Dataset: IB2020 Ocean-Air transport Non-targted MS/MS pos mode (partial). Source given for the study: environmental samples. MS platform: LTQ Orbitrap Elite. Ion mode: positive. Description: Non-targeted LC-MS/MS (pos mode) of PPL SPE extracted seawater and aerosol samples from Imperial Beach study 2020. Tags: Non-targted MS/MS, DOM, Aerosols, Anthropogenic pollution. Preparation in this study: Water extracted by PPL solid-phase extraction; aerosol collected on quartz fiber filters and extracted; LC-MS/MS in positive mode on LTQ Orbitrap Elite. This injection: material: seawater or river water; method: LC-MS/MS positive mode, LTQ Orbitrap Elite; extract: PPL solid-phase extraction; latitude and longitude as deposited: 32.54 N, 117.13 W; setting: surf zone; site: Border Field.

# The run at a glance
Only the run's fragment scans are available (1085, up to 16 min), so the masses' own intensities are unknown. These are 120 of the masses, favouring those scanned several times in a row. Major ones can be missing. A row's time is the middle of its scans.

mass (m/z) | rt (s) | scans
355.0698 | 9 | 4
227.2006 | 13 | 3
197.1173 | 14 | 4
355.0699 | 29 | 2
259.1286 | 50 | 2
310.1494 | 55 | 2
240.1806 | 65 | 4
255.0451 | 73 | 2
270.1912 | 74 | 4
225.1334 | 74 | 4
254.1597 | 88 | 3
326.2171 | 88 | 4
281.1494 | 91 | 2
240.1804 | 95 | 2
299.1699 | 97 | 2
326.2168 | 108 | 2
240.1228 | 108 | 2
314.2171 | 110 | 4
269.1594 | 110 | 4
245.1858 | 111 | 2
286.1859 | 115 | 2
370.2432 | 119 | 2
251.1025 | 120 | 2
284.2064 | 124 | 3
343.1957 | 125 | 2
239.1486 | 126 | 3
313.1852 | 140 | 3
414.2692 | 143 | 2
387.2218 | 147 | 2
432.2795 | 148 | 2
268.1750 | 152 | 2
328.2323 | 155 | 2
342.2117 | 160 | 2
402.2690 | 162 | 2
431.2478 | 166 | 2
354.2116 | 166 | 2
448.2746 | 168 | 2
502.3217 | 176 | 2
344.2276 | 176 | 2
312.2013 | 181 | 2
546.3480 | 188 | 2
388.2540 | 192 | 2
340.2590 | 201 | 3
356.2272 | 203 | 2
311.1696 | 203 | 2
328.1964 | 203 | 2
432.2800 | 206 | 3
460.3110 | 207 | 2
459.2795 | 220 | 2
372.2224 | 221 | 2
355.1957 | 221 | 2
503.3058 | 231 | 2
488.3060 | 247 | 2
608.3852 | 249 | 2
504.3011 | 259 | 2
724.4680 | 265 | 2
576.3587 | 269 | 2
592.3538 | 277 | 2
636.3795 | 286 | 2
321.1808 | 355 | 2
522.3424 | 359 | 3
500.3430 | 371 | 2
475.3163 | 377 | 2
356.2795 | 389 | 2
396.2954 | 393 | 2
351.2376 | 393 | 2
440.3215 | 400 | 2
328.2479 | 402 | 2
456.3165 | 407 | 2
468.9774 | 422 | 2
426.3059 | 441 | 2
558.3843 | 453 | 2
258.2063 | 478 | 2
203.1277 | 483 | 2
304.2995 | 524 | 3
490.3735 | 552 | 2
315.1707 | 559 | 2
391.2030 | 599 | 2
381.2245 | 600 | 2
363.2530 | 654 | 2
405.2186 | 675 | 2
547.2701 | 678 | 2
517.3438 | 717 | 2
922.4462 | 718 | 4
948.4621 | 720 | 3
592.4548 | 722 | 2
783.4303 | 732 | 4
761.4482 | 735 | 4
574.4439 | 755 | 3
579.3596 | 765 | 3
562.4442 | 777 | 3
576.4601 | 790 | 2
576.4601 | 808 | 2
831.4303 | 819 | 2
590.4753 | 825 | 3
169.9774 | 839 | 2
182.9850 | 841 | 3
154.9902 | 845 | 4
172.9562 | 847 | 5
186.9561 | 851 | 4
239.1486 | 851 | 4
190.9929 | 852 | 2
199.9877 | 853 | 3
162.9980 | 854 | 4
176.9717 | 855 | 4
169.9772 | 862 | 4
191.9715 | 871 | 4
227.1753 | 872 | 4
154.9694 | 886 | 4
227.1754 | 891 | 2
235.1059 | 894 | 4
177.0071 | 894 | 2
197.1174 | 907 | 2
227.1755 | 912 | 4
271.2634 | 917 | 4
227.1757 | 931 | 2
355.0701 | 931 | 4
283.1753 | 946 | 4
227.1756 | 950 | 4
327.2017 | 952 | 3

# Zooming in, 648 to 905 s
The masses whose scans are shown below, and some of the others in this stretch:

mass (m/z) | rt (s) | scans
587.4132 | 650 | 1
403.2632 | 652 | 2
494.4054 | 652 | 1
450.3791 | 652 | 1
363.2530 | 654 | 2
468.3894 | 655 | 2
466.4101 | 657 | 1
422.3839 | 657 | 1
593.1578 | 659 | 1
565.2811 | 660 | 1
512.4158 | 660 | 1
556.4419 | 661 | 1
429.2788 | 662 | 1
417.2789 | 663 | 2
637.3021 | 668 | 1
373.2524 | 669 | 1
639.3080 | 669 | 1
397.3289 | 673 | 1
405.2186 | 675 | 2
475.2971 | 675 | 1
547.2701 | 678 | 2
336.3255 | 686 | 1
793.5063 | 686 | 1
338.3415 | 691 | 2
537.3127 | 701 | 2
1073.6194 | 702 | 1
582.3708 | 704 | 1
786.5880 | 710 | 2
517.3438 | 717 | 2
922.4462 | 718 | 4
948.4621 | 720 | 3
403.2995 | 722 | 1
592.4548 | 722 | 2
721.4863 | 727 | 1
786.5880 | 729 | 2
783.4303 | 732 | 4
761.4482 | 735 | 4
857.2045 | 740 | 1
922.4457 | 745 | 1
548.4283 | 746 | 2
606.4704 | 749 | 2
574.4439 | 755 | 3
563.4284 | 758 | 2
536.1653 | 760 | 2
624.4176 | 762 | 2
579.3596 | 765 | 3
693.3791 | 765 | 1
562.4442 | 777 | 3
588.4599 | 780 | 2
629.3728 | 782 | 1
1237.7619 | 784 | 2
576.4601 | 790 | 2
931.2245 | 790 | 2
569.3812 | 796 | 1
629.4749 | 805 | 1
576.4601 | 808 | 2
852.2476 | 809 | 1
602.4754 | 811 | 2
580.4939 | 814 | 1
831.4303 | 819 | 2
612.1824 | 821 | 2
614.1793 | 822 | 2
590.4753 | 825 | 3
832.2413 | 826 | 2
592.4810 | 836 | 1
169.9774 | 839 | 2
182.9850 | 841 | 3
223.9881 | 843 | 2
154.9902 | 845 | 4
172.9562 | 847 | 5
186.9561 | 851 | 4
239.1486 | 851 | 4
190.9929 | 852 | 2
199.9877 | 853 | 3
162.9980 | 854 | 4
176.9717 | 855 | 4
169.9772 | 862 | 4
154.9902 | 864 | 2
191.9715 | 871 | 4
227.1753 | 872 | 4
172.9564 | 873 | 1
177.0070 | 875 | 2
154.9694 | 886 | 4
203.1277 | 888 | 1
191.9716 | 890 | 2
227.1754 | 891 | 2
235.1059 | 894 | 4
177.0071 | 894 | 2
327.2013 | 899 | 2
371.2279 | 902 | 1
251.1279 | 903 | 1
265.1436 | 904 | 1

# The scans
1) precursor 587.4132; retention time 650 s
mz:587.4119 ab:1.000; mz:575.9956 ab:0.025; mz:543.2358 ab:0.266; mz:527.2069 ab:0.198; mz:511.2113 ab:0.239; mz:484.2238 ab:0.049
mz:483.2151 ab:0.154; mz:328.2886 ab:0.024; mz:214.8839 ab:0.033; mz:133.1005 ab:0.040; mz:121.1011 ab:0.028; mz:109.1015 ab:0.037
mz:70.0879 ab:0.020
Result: Ion formula probably C30H60NaO9+. This ion alone may not settle the call.

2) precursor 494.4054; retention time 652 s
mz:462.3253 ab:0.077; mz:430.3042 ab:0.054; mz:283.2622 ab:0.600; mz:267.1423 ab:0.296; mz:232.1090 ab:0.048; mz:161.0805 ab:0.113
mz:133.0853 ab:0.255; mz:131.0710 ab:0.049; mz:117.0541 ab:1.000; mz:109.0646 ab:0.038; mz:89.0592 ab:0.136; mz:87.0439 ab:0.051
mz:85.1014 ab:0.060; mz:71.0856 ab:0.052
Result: Low-mass fragments fit 161.0805 C7H13O4+, 133.0853 C6H13O3+, 117.0541 C5H9O3+, 89.0592 C4H9O2+, 87.0439 C4H7O2+, 71.0856 C5H11+. Commonly read as 133.0853 (polyethylene glycol unit), though other structures fit. Tentative formulas, best first: C26H56NO7+ 0.48. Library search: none.

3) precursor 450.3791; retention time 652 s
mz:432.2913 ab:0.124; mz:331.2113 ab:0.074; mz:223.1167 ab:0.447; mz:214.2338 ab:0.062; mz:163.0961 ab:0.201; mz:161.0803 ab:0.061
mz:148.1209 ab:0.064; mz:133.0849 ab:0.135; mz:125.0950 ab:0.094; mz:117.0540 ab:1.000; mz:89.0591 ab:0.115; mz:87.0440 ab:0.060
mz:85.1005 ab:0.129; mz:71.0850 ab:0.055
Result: Tentatively methyl 2-[2-[2-(2-pentadecoxyethoxy)ethoxy]ethoxy]acetate, CCCCCCCCCCCCCCCOCCOCCOCCOCC(=O)OC or a related isomer (C24H48O6, [M+NH4]+). Estimated probability 0.69.
Peak formulas, by exact mass:
- 71.0850: C5H11+
- 85.1005: C6H13+
- 87.0440: C4H7O2+
- 117.0540: C5H9O3+
- 125.0950: C8H13O+
- 161.0803: C7H13O4+
- 163.0961: C7H15O4+
- 223.1167: C9H19O6+

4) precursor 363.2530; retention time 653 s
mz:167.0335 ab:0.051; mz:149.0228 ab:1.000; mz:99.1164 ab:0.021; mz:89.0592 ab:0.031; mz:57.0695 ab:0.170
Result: Ion C22H35O4+, likely [M+H]+ of C22H34O4; structure open. Estimated probability 0.96.
Peak formulas, by exact mass:
- 57.0695: C4H9+
- 149.0228: C8H5O3+
- 167.0335: C8H7O4+
Structure candidates for C22H34O4 [M+H]+, most likely first:
- Diisoheptyl phthalate, CC(C)CCCCOC(=O)c1ccccc1C(=O)OCCCCC(C)C: 0.20
- Diheptyl phthalate, CCCCCCCOC(=O)c1ccccc1C(=O)OCCCCCCC: 0.20
- bis(2,4-dimethylpentan-3-yl) benzene-1,2-dicarboxylate, CC(C)C(OC(=O)c1ccccc1C(=O)OC(C(C)C)C(C)C)C(C)C: 0.05
- not listed: 0.55

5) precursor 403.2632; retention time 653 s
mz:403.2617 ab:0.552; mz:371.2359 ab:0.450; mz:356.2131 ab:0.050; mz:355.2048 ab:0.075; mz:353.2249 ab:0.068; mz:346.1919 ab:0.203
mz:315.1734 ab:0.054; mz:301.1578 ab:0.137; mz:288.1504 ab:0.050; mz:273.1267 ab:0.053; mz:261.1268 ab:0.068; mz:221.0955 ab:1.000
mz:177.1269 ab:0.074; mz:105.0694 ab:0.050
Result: Ion formula probably C28H35O2+. Estimated probability 0.61.
Peak formulas, by exact mass:
- 105.0694: C8H9+
- 177.1269: C12H17O+
- 221.0955: C16H13O+
- 261.1268: C19H17O+
- 273.1267: C20H17O+
- 301.1578: C22H21O+
- 315.1734: C23H23O+ (loss of C5H12O)
- 346.1919: C24H26O2+•
- 353.2249: C27H29+
- 355.2048: C26H27O+
- 371.2359: C27H31O+ (loss of CH4O)
- 403.2617: precursor

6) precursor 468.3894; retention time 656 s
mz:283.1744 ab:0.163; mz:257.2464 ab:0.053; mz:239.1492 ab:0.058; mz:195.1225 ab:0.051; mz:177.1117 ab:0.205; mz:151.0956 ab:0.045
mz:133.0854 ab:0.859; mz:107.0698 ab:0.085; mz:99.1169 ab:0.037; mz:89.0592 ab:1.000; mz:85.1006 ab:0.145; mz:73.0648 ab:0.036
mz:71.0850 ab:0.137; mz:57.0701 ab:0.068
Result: Ion C24H54NO7+, likely [M+NH4]+ of C24H50O7; structure open. Estimated probability 0.81. Likely class: Organooxygen compounds.
Peak formulas, by exact mass:
- 57.0701: C4H9+
- 71.0850: C5H11+
- 85.1006: C6H13+
- 107.0698: C4H11O3+
- 151.0956: C6H15O4+
- 195.1225: C8H19O5+
- 257.2464: C16H33O2+
- 283.1744: C12H27O7+
Structure candidates for C24H50O7 [M+NH4]+, most likely first:
- Hexaethylene glycol monododecyl ether, CCCCCCCCCCCCOCCOCCOCCOCCOCCOCCO: 0.38
- CCCCCCCCCCC(C)OCCOCCOCCOCCOCCOCCO (in silico): 0.05
- not listed: 0.57

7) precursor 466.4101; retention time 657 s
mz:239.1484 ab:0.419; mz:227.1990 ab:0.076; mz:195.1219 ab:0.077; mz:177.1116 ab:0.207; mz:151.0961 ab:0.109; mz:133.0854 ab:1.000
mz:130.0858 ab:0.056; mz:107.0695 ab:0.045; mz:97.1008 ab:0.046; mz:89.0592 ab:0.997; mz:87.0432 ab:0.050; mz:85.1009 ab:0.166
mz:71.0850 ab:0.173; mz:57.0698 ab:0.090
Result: Tentatively CCCCCCCCCCCCCCCOCCOCCOCCOCCOCCO or a related isomer (C25H52O6, [M+NH4]+). Estimated probability 0.50. Likely class: Organooxygen compounds.
Peak formulas, by exact mass:
- 57.0698: C4H9+
- 71.0850: C5H11+
- 85.1009: C6H13+
- 87.0432: C4H7O2+
- 97.1008: C7H13+
- 107.0695: C4H11O3+
- 151.0961: C6H15O4+
- 195.1219: C8H19O5+
- 227.1990: C14H27O2+
- 239.1484: C10H23O6+

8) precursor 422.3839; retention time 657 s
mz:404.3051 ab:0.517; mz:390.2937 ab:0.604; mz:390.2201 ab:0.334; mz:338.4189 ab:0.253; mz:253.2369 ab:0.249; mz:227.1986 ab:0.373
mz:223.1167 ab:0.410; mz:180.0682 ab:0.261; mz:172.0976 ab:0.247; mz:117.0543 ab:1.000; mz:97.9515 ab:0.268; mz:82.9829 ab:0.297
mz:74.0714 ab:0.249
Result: Ion formula C23H52NO5+; adduct and structure open. This scan alone may not settle the call.

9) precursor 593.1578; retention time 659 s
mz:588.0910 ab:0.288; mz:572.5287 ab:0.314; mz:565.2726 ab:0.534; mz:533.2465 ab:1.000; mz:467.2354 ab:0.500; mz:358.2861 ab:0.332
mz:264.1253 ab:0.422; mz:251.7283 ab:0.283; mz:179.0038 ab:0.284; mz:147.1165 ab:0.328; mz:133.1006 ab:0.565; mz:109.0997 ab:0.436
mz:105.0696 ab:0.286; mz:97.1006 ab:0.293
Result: Low-mass fragments fit 147.1165 C11H15+, 133.1006 C10H13+, 105.0696 C8H9+, 97.1006 C7H13+. Formula: undetermined. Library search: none.

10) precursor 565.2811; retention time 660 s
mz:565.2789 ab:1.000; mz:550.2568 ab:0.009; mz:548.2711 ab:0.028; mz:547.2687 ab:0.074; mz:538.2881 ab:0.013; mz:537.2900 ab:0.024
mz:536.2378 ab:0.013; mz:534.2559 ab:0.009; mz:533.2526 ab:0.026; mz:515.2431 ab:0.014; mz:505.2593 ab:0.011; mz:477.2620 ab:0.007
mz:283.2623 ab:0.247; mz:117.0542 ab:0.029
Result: Ion C34H37N4O4+, likely [M+H]+ of C34H36N4O4; structure open.

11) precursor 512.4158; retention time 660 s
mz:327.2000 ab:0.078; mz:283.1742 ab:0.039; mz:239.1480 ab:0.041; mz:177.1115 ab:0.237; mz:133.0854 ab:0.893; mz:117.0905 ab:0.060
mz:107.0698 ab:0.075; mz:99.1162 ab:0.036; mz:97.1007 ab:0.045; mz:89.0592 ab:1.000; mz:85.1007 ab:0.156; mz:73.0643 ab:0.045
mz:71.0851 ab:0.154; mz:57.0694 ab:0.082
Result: Tentatively Dodecylheptaglycol, CCCCCCCCCCCCOCCOCCOCCOCCOCCOCCOCCO or a related isomer (C26H54O8, [M+NH4]+). Estimated probability 0.69. Likely class: Organooxygen compounds.
Peak formulas, by exact mass:
- 57.0694: C4H9+
- 71.0851: C5H11+
- 73.0643: C4H9O+
- 85.1007: C6H13+
- 89.0592: C4H9O2+
- 97.1007: C7H13+
- 107.0698: C4H11O3+
- 117.0905: C6H13O2+
- 133.0854: C6H13O3+
- 177.1115: C8H17O4+
- 239.1480: C10H23O6+
- 327.2000: C14H31O8+

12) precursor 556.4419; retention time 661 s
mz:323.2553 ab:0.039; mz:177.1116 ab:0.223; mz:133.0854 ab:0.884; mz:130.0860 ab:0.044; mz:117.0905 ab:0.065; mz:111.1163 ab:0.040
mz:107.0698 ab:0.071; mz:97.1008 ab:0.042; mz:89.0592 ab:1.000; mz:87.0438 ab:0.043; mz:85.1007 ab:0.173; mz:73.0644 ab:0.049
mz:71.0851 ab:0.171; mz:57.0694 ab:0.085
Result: Tentatively Octaethylene glycol monododecyl ether, CCCCCCCCCCCCOCCOCCOCCOCCOCCOCCOCCOCCO or a related isomer (C28H58O9, [M+NH4]+). Estimated probability 0.56. Likely class: Organooxygen compounds.
Peak formulas, by exact mass:
- 57.0694: C4H9+
- 71.0851: C5H11+
- 73.0644: C4H9O+
- 85.1007: C6H13+
- 87.0438: C4H7O2+
- 89.0592: C4H9O2+
- 97.1008: C7H13+
- 107.0698: C4H11O3+
- 111.1163: C8H15+
- 117.0905: C6H13O2+
- 133.0854: C6H13O3+
- 177.1116: C8H17O4+

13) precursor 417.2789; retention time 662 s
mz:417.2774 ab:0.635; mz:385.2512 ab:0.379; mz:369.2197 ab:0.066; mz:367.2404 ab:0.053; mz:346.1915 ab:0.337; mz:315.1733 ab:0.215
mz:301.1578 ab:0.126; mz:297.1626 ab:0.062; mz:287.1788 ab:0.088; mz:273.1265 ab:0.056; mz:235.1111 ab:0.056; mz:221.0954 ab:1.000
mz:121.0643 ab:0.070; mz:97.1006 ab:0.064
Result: Losses from the precursor: CH4O to 385.2512. Tentative formulas, best first: C29H37O2+ 0.74. If C29H37O2+: fragments: 385.2512 C28H33O+, 369.2197 C27H29O+, 367.2404 C28H31+, 315.1733 C23H23O+, 301.1578 C22H21O+, 287.1788 C22H23+, 273.1265 C20H17O+, 235.1111 C17H15O+, 221.0954 C16H13O+, 121.0643 C8H9O+, 97.1006 C7H13+. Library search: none.

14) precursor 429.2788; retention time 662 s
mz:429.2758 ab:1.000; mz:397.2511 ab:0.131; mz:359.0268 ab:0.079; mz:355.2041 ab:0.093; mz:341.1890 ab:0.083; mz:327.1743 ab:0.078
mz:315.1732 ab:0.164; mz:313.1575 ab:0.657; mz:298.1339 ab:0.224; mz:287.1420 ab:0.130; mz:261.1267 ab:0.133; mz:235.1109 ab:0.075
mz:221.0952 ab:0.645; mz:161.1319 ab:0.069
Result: Losses from the precursor: CH4O to 397.2511. Tentative formulas, best first: C30H37O2+ 0.82. If C30H37O2+: assigned ions: 397.2511 C29H33O+, 355.2041 C26H27O+, 341.1890 C25H25O+, 315.1732 C23H23O+, 313.1575 C23H21O+, 287.1420 C21H19O+, 261.1267 C19H17O+, 235.1109 C17H15O+, 221.0952 C16H13O+, 161.1319 C12H17+. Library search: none.

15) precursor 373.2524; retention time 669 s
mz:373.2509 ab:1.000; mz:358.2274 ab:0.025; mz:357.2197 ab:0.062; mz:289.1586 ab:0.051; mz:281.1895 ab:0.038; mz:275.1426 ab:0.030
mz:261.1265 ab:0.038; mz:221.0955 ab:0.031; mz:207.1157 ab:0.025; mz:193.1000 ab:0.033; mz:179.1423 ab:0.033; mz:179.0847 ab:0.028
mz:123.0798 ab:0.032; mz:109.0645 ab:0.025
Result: Ion formula C27H33O+; adduct and structure open. This scan alone may not settle the call. Estimated probability 0.90.
Peak formulas, by exact mass:
- 109.0645: C7H9O+
- 123.0798: C8H11O+
- 179.0847: C14H11+
- 179.1423: C12H19O+
- 193.1000: C15H13+
- 207.1157: C16H15+
- 221.0955: C16H13O+
- 261.1265: C19H17O+
- 275.1426: C20H19O+ (loss of C7H14)
- 281.1895: C20H25O+ (loss of C7H8)
- 357.2197: C26H29O+ (loss of CH4)
- 358.2274: C26H30O+•
- 373.2509: precursor

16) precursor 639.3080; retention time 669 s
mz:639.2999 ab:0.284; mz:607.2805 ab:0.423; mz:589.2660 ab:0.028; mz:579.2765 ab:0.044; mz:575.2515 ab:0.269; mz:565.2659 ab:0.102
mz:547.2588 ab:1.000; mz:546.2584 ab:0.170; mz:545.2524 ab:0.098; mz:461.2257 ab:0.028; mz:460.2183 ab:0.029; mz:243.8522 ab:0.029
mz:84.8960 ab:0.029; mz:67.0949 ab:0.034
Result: Ion formula probably C37H41N4O6+. What was isolated is the M+2 isotope of that ion.

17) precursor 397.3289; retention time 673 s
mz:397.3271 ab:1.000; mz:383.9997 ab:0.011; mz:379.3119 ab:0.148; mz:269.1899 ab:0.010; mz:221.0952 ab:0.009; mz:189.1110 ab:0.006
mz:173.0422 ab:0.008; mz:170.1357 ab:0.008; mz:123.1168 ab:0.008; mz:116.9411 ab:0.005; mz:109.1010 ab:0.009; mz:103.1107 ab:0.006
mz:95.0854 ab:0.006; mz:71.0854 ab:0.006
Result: Ion formula C22H46NaO4+; adduct and structure open. This ion alone may not settle the call.

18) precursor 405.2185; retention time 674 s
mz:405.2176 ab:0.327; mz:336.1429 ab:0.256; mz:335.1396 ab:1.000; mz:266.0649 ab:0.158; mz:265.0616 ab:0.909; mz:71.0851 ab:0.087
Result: Ion C23H34O4P+, likely [M+H]+ of C23H33O4P; structure open. Estimated probability 0.87.
Peak formulas, by exact mass:
- 71.0851: C5H11+
- 265.0616: C13H14O4P+
- 335.1396: C18H24O4P+ (loss of C5H10)
- 405.2176: precursor
Structure candidates for C23H33O4P [M+H]+, most likely first:
- CCC(C)(C)c1ccc(OP(=O)(OC)Oc2ccc(C(C)(C)CC)cc2)cc1 (in silico): 0.17
- not listed: 0.83

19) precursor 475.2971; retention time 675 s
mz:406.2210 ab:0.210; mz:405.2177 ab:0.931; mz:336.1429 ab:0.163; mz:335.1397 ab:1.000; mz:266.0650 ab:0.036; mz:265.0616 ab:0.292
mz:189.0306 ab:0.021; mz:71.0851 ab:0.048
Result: Ion formula probably C28H44O4P+. Estimated probability 0.85. Likely class: Organic phosphoric acids and derivatives.
Peak formulas, by exact mass:
- 71.0851: C5H11+
- 265.0616: C13H14O4P+
- 335.1397: C18H24O4P+
- 405.2177: C23H34O4P+ (loss of C5H10)

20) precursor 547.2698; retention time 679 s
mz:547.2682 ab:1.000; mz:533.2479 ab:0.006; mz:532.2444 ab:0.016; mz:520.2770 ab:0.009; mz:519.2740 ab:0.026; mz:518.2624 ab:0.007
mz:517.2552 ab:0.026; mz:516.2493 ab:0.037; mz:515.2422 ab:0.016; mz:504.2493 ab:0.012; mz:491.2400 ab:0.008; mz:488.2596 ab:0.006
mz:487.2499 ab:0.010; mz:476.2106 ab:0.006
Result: Ion formula probably C34H35N4O3+. Estimated probability 0.54.
Peak formulas, by exact mass:
- 476.2106: C34H26N3+
- 504.2493: C32H32N4O2+•
- 515.2422: C33H31N4O2+ (loss of CH4O)
- 516.2493: C33H32N4O2+•
- 519.2740: C33H35N4O2+ (loss of CO)
- 532.2444: C33H32N4O3+•
- 547.2682: precursor
Structure candidates for C34H34N4O3 [M+H]+, most likely first:
- C=CC1=C(C)C2=NC1=CC1=NC(=CC3=C(C)C4=C(O)C5(OC)C(=O)CCC6C(=C5C4=N3)NC(=C2)C6C)C(CC)=C1C: 0.45
- not listed: 0.55

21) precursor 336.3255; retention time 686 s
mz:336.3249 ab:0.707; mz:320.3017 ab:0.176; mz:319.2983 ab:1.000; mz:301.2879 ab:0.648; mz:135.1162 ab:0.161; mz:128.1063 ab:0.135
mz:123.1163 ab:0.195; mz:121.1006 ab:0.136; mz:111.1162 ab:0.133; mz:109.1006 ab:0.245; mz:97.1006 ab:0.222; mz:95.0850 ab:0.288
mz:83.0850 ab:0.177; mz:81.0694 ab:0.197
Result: A weak lead: FA 22:2 amide, C22H41NO, [M+H]+. Estimated probability 0.62.
Peak formulas, by exact mass:
- 81.0694: C6H9+
- 83.0850: C6H11+
- 95.0850: C7H11+
- 97.1006: C7H13+
- 109.1006: C8H13+
- 111.1162: C8H15+
- 121.1006: C9H13+
- 123.1163: C9H15+
- 128.1063: C7H14NO+
- 135.1162: C10H15+
- 301.2879: C22H37+ (loss of H2O + NH3)
- 319.2983: C22H39O+ (loss of NH3)
- 336.3249: precursor

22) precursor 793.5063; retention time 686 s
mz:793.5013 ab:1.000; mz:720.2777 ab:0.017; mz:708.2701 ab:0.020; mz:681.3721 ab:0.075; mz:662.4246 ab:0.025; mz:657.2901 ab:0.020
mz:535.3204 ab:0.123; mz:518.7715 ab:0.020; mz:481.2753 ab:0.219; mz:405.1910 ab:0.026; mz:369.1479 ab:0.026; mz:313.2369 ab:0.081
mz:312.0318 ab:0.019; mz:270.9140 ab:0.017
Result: Ion C42H74NaO12+, likely [M+Na]+ of C42H74O12; structure open. This ion alone may not settle the call. Estimated probability 0.72.
Peak formulas, by exact mass:
- 369.1479: C25H21O3+
- 481.2753: C24H42NaO8+
- 535.3204: C28H48NaO8+
- 793.5013: precursor

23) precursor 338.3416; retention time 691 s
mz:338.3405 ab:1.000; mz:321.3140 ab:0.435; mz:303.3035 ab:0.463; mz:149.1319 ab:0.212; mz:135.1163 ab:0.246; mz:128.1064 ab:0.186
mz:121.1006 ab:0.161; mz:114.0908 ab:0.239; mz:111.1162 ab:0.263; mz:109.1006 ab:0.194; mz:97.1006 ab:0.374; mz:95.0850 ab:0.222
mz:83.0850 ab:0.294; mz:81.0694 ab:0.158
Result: Lipid FA 22:1 amide (C22H43NO, [M+H]+), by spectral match. The chain is known only by its carbons and double bonds. Class: fatty acid amide.
Peak formulas, by exact mass:
- 81.0694: C6H9+
- 83.0850: C6H11+
- 95.0850: C7H11+
- 97.1006: C7H13+
- 109.1006: C8H13+
- 111.1162: C8H15+
- 114.0908: C6H12NO+
- 121.1006: C9H13+
- 128.1064: C7H14NO+
- 135.1163: C10H15+
- 149.1319: C11H17+
- 303.3035: C22H39+ (loss of H2O + NH3)
- 321.3140: C22H41O+ (loss of NH3)
- 338.3405: precursor

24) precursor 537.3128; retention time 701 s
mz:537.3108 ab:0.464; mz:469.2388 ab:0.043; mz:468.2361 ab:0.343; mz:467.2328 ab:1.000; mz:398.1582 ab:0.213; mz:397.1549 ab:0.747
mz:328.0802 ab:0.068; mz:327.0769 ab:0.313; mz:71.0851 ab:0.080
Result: Tentatively tris[4-(2-methylbutan-2-yl)phenyl] phosphate, CCC(C)(C)c1ccc(OP(=O)(Oc2ccc(C(C)(C)CC)cc2)Oc2ccc(C(C)(C)CC)cc2)cc1 or a related isomer (C33H45O4P, [M+H]+). Estimated probability 0.50.
Peak formulas, by exact mass:
- 71.0851: C5H11+
- 327.0769: C18H16O4P+
- 397.1549: C23H26O4P+
- 467.2328: C28H36O4P+ (loss of C5H10)
- 537.3108: precursor
Structure candidates for C33H45O4P [M+H]+, most likely first:
- tris[4-(2-methylbutan-2-yl)phenyl] phosphate, CCC(C)(C)c1ccc(OP(=O)(Oc2ccc(C(C)(C)CC)cc2)Oc2ccc(C(C)(C)CC)cc2)cc1: 0.42
- tris[2-(2-methylbutan-2-yl)phenyl] phosphate, CCC(C)(C)c1ccccc1OP(=O)(Oc1ccccc1C(C)(C)CC)Oc1ccccc1C(C)(C)CC: 0.10
- not listed: 0.48

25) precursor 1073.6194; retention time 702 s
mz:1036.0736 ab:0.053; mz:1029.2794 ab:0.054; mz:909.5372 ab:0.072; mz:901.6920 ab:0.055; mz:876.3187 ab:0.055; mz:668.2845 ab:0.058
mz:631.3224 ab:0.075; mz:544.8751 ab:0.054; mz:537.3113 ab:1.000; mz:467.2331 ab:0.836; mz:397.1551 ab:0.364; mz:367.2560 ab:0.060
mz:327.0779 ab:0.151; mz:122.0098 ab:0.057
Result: Elutes with scan 24, and the two masses fit one molecule, C33H45O4P, as [M+H]+ there and [2M+H]+ here. So this ion is probably C66H91O8P2+.
Peak formulas, by exact mass:
- 397.1551: C23H26O4P+
- 467.2331: C28H36O4P+

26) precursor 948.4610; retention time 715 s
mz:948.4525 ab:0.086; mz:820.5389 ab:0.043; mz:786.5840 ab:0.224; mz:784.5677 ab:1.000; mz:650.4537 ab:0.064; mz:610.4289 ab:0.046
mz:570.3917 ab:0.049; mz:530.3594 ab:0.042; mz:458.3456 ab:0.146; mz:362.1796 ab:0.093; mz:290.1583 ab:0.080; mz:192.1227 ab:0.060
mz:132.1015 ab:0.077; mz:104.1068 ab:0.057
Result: Low-mass fragments fit 132.1015 C6H14NO2+, 104.1068 C5H14NO+. Formula: undetermined. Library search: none.

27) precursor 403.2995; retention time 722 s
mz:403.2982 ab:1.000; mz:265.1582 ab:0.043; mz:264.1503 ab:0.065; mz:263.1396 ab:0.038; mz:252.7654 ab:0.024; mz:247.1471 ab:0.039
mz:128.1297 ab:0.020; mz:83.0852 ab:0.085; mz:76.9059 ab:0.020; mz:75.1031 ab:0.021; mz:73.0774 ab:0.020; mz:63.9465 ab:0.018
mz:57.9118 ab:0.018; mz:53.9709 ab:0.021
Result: Tentative formulas, best first: C29H39O+ 0.75. If C29H39O+: peaks explained: 265.1582 C19H21O+, 247.1471 C19H19+, 83.0852 C6H11+. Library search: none.

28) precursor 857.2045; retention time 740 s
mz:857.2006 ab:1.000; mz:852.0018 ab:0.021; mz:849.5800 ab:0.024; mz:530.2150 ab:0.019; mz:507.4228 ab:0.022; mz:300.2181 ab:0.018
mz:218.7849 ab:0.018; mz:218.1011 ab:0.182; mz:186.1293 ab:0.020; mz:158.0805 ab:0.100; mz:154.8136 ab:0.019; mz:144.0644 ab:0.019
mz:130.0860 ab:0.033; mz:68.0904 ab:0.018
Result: Low-mass fragments fit 158.0805 C7H12NO3+, 144.0644 C6H10NO3+, 130.0860 C6H12NO2+. Formula: undetermined. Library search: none.

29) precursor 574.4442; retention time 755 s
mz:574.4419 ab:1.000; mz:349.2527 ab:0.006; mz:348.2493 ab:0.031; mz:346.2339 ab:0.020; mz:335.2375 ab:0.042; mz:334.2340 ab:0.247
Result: Ion C33H61NNaO5+, likely [M+Na]+ of C33H61NO5; structure open. Estimated probability 0.99. Likely class: Carboxylic acids and derivatives.
Peak formulas, by exact mass:
- 334.2340: C18H33NNaO3+
- 346.2339: C19H33NNaO3+
- 348.2493: C19H35NNaO3+
- 574.4419: precursor
Structure candidates for C33H61NO5 [M+Na]+, most likely first:
- CC(C)CCCCCCCC=CCCC(=O)OC(CCCCCCCCCCC(C)C)CC(=O)NCC(=O)O: 0.24
- 2-[8-[(Z)-pentadec-9-enoyl]oxyhexadecanoylamino]acetic acid, CCCCCC=CCCCCCCCC(=O)OC(CCCCCCCC)CCCCCCC(=O)NCC(=O)O: 0.13
- not listed: 0.63

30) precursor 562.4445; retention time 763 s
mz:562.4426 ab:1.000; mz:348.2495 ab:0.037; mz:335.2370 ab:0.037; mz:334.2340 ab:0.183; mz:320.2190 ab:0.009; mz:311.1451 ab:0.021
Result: Ion C32H61NNaO5+, likely [M+Na]+ of C32H61NO5; structure open. Estimated probability 0.99. Likely class: Carboxylic acids and derivatives.
Peak formulas, by exact mass:
- 320.2190: C17H31NNaO3+
- 334.2340: C18H33NNaO3+
- 348.2495: C19H35NNaO3+
- 562.4426: precursor
Structure candidates for C32H61NO5 [M+Na]+, most likely first:
- 2-(8-tetradecanoyloxyhexadecanoylamino)acetic acid, CCCCCCCCCCCCCC(=O)OC(CCCCCCCC)CCCCCCC(=O)NCC(=O)O: 0.14
- CC(C)CCCCCCCCCCC(=O)OC(CCCCCCCCCCC(C)C)CC(=O)NCC(=O)O: 0.07
- CCCCCCCCCCCCCC(=O)OC(CCCCCCCCCCCCC)CC(=O)NCC(=O)O (in silico): 0.06
- not listed: 0.73

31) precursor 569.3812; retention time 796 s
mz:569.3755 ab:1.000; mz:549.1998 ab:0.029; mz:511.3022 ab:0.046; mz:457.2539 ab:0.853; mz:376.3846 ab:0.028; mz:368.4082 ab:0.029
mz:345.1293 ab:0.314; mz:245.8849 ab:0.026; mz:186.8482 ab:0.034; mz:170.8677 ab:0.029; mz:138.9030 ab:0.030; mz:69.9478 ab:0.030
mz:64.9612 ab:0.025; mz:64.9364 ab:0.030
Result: Likely Tris(2-ethylhexyl)trimellitate, CCCCC(CC)COC(=O)c1ccc(C(=O)OCC(CC)CCCC)c(C(=O)OCC(CC)CCCC)c1 or a close isomer (C33H54O6, [M+Na]+). Estimated probability 0.73.
Peak formulas, by exact mass:
- 345.1293: C17H22NaO6+
- 457.2539: C25H38NaO6+
- 511.3022: C29H44NaO6+ (loss of C4H10)
- 569.3755: precursor

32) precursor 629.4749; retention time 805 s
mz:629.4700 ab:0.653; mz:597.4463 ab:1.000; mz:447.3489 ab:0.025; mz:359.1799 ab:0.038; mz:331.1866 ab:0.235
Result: Ion formula probably C37H66NaO6+. Estimated probability 0.82. Likely class: Fatty Acyls.
Peak formulas, by exact mass:
- 331.1866: C18H28NaO4+
- 597.4463: C36H62NaO5+ (loss of CH4O)
- 629.4700: precursor

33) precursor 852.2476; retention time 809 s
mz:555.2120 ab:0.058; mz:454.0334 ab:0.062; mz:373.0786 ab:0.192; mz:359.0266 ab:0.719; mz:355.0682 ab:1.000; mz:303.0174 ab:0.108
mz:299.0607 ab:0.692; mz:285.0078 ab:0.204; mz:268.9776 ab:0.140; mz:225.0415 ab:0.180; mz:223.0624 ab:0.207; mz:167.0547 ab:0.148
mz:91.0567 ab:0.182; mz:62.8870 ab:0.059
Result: Likely siloxane background ion. Estimated probability 0.95.

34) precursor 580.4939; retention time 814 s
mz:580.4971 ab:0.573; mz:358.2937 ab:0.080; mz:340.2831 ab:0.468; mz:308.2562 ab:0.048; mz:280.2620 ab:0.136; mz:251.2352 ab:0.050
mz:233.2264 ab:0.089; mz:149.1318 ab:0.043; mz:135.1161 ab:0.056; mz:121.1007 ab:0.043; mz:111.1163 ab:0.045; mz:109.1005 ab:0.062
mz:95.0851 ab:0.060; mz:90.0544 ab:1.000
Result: Low-mass fragments fit 135.1161 C10H15+, 109.1005 C8H13+, 95.0851 C7H11+, 90.0544 C3H8NO2+. Tentative formulas, best first: C35H66NO5+ 0.39. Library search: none.

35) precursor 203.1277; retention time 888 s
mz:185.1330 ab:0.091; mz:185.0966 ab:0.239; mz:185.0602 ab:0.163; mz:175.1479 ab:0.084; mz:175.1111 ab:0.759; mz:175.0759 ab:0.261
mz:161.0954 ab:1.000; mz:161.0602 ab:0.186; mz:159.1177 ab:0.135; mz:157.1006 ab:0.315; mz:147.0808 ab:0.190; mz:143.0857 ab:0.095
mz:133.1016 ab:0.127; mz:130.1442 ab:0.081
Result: Formula: undetermined. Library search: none.

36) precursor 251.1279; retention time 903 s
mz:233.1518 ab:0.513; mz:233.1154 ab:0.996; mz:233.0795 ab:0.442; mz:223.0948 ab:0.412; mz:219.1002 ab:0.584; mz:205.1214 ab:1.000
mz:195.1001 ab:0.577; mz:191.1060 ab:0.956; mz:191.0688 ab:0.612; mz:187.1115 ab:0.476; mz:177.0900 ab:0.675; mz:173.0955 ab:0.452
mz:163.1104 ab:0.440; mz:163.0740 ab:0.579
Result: Losses from the precursor: CH4O to 219.1002, CH2O2 to 205.1214, C2H4O2 to 191.1060, CH2O2 + H2O to 187.1115. Tentative formulas, best first: C14H19O4+ 0.91. The first would be C14H18O4 as [M+H]+. If C14H19O4+: assigned product ions: 233.1154 C14H17O3+, 223.0948 C12H15O4+, 219.1002 C13H15O3+, 205.1214 C13H17O2+, 195.1001 C11H15O3+, 191.1060 C12H15O2+, 191.0688 C11H11O3+, 187.1115 C13H15O+, 177.0900 C11H13O2+, 173.0955 C12H13O+, 163.1104 C11H15O+, 163.0740 C10H11O2+. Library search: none.

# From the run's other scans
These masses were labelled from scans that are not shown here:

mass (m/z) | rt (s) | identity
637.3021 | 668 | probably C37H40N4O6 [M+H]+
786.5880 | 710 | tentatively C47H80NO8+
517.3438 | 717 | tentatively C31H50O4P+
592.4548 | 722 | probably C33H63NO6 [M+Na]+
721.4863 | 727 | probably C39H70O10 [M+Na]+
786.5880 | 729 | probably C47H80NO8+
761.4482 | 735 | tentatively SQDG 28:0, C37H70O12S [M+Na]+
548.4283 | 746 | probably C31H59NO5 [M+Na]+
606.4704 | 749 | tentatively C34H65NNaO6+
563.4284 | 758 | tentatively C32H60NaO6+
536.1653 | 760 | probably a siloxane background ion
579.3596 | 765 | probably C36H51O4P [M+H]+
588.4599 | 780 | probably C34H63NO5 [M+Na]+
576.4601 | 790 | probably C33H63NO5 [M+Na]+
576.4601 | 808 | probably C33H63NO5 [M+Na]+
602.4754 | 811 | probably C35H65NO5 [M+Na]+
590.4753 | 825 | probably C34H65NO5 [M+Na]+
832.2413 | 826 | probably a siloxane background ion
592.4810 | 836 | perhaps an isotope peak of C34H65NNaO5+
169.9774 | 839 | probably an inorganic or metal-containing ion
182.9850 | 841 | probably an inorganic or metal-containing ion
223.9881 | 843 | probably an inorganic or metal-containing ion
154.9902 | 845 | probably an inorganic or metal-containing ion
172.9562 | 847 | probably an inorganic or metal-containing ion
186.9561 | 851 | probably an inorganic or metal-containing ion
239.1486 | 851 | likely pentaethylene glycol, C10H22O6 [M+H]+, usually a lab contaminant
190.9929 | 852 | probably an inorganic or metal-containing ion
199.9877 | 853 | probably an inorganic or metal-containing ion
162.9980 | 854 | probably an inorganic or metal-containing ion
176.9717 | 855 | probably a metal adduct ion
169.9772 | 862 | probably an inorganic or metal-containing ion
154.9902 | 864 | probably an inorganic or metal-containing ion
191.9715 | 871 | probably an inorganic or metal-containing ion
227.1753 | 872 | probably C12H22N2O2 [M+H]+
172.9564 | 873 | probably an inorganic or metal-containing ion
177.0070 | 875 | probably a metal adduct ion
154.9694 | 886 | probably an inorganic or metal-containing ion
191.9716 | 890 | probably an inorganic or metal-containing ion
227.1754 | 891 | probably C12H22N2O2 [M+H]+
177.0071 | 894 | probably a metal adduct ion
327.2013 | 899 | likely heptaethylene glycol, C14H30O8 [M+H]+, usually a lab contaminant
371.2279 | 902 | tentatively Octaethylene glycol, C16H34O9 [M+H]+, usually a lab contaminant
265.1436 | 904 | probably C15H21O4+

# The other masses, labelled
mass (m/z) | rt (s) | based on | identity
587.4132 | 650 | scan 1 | tentatively C30H60NaO9+
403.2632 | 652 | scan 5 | tentatively C28H35O2+
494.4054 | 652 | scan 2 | unlabelled
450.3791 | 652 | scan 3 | tentatively methyl 2-[2-[2-(2-pentadecoxyethoxy)ethoxy]ethoxy]acetate or an isomer, C24H48O6 [M+NH4]+, usually a lab contaminant
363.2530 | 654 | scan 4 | probably C22H34O4 [M+H]+
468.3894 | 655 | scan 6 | probably C24H50O7 [M+NH4]+
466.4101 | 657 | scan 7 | tentatively CCCCCCCCCCCCCCCOCCOCCOCCOCCOCCO or an isomer, C25H52O6 [M+NH4]+, usually a lab contaminant
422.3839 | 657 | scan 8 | probably C23H52NO5+
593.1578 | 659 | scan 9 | unlabelled
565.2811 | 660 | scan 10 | probably C34H36N4O4 [M+H]+
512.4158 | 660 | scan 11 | tentatively Dodecylheptaglycol or an isomer, C26H54O8 [M+NH4]+, usually a lab contaminant
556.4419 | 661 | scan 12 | tentatively Octaethylene glycol monododecyl ether or an isomer, C28H58O9 [M+NH4]+, usually a lab contaminant
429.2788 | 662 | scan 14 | unlabelled
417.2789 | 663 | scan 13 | unlabelled
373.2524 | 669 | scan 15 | probably C27H33O+
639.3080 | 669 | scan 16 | perhaps an isotope peak of C37H41N4O6+
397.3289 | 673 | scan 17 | probably C22H46NaO4+
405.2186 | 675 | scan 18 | probably C23H33O4P [M+H]+
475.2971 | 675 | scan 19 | tentatively C28H44O4P+
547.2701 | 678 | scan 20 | tentatively C34H35N4O3+
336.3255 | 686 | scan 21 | tentatively FA 22:2 amide, C22H41NO [M+H]+, usually a lab contaminant
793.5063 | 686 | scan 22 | probably C42H74O12 [M+Na]+
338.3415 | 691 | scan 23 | putatively FA 22:1 amide, C22H43NO [M+H]+, usually a lab contaminant
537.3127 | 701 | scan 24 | tentatively tris[4-(2-methylbutan-2-yl)phenyl] phosphate or an isomer, C33H45O4P [M+H]+, usually a lab contaminant
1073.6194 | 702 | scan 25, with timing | probably [2M+H]+ of the molecule that gives 537.3127 (tentatively tris[4-(2-methylbutan-2-yl)phenyl] phosphate or an isomer), usually a lab contaminant
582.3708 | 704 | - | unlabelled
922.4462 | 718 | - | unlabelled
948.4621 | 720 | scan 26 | unlabelled
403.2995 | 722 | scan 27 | unlabelled
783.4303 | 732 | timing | probably [M+2Na-H]+ of the molecule that gives 761.4482 (tentatively SQDG 28:0)
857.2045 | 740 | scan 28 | unlabelled
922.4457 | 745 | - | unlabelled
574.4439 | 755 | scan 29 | probably C33H61NO5 [M+Na]+
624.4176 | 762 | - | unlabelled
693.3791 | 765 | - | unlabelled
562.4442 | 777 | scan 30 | probably C32H61NO5 [M+Na]+
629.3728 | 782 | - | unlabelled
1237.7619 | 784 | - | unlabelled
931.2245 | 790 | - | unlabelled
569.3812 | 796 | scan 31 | likely Tris(2-ethylhexyl)trimellitate or an isomer, C33H54O6 [M+Na]+, usually a lab contaminant
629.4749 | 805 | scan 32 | tentatively C37H66NaO6+
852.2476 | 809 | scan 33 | probably a siloxane background ion
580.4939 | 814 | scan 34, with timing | probably [M+H]+ of the molecule that gives 602.4754 (C35H65NO5)
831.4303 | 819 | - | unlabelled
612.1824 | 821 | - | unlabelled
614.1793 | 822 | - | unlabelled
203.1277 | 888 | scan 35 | unlabelled
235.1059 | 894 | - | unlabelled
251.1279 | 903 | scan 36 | unlabelled

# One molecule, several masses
- At 701 s, 2 masses probably come from one molecule, tentatively tris[4-(2-methylbutan-2-yl)phenyl] phosphate or an isomer (C33H45O4P), usually a lab contaminant: 537.3127 [M+H]+ and 1073.6194 [2M+H]+.
- At 735 s, 2 masses probably come from one molecule, tentatively SQDG 28:0 (C37H70O12S): 761.4482 [M+Na]+ and 783.4303 [M+2Na-H]+.
- At 811 s, 2 masses probably come from one molecule, C35H65NO5: 602.4754 [M+Na]+ and 580.4939 [M+H]+.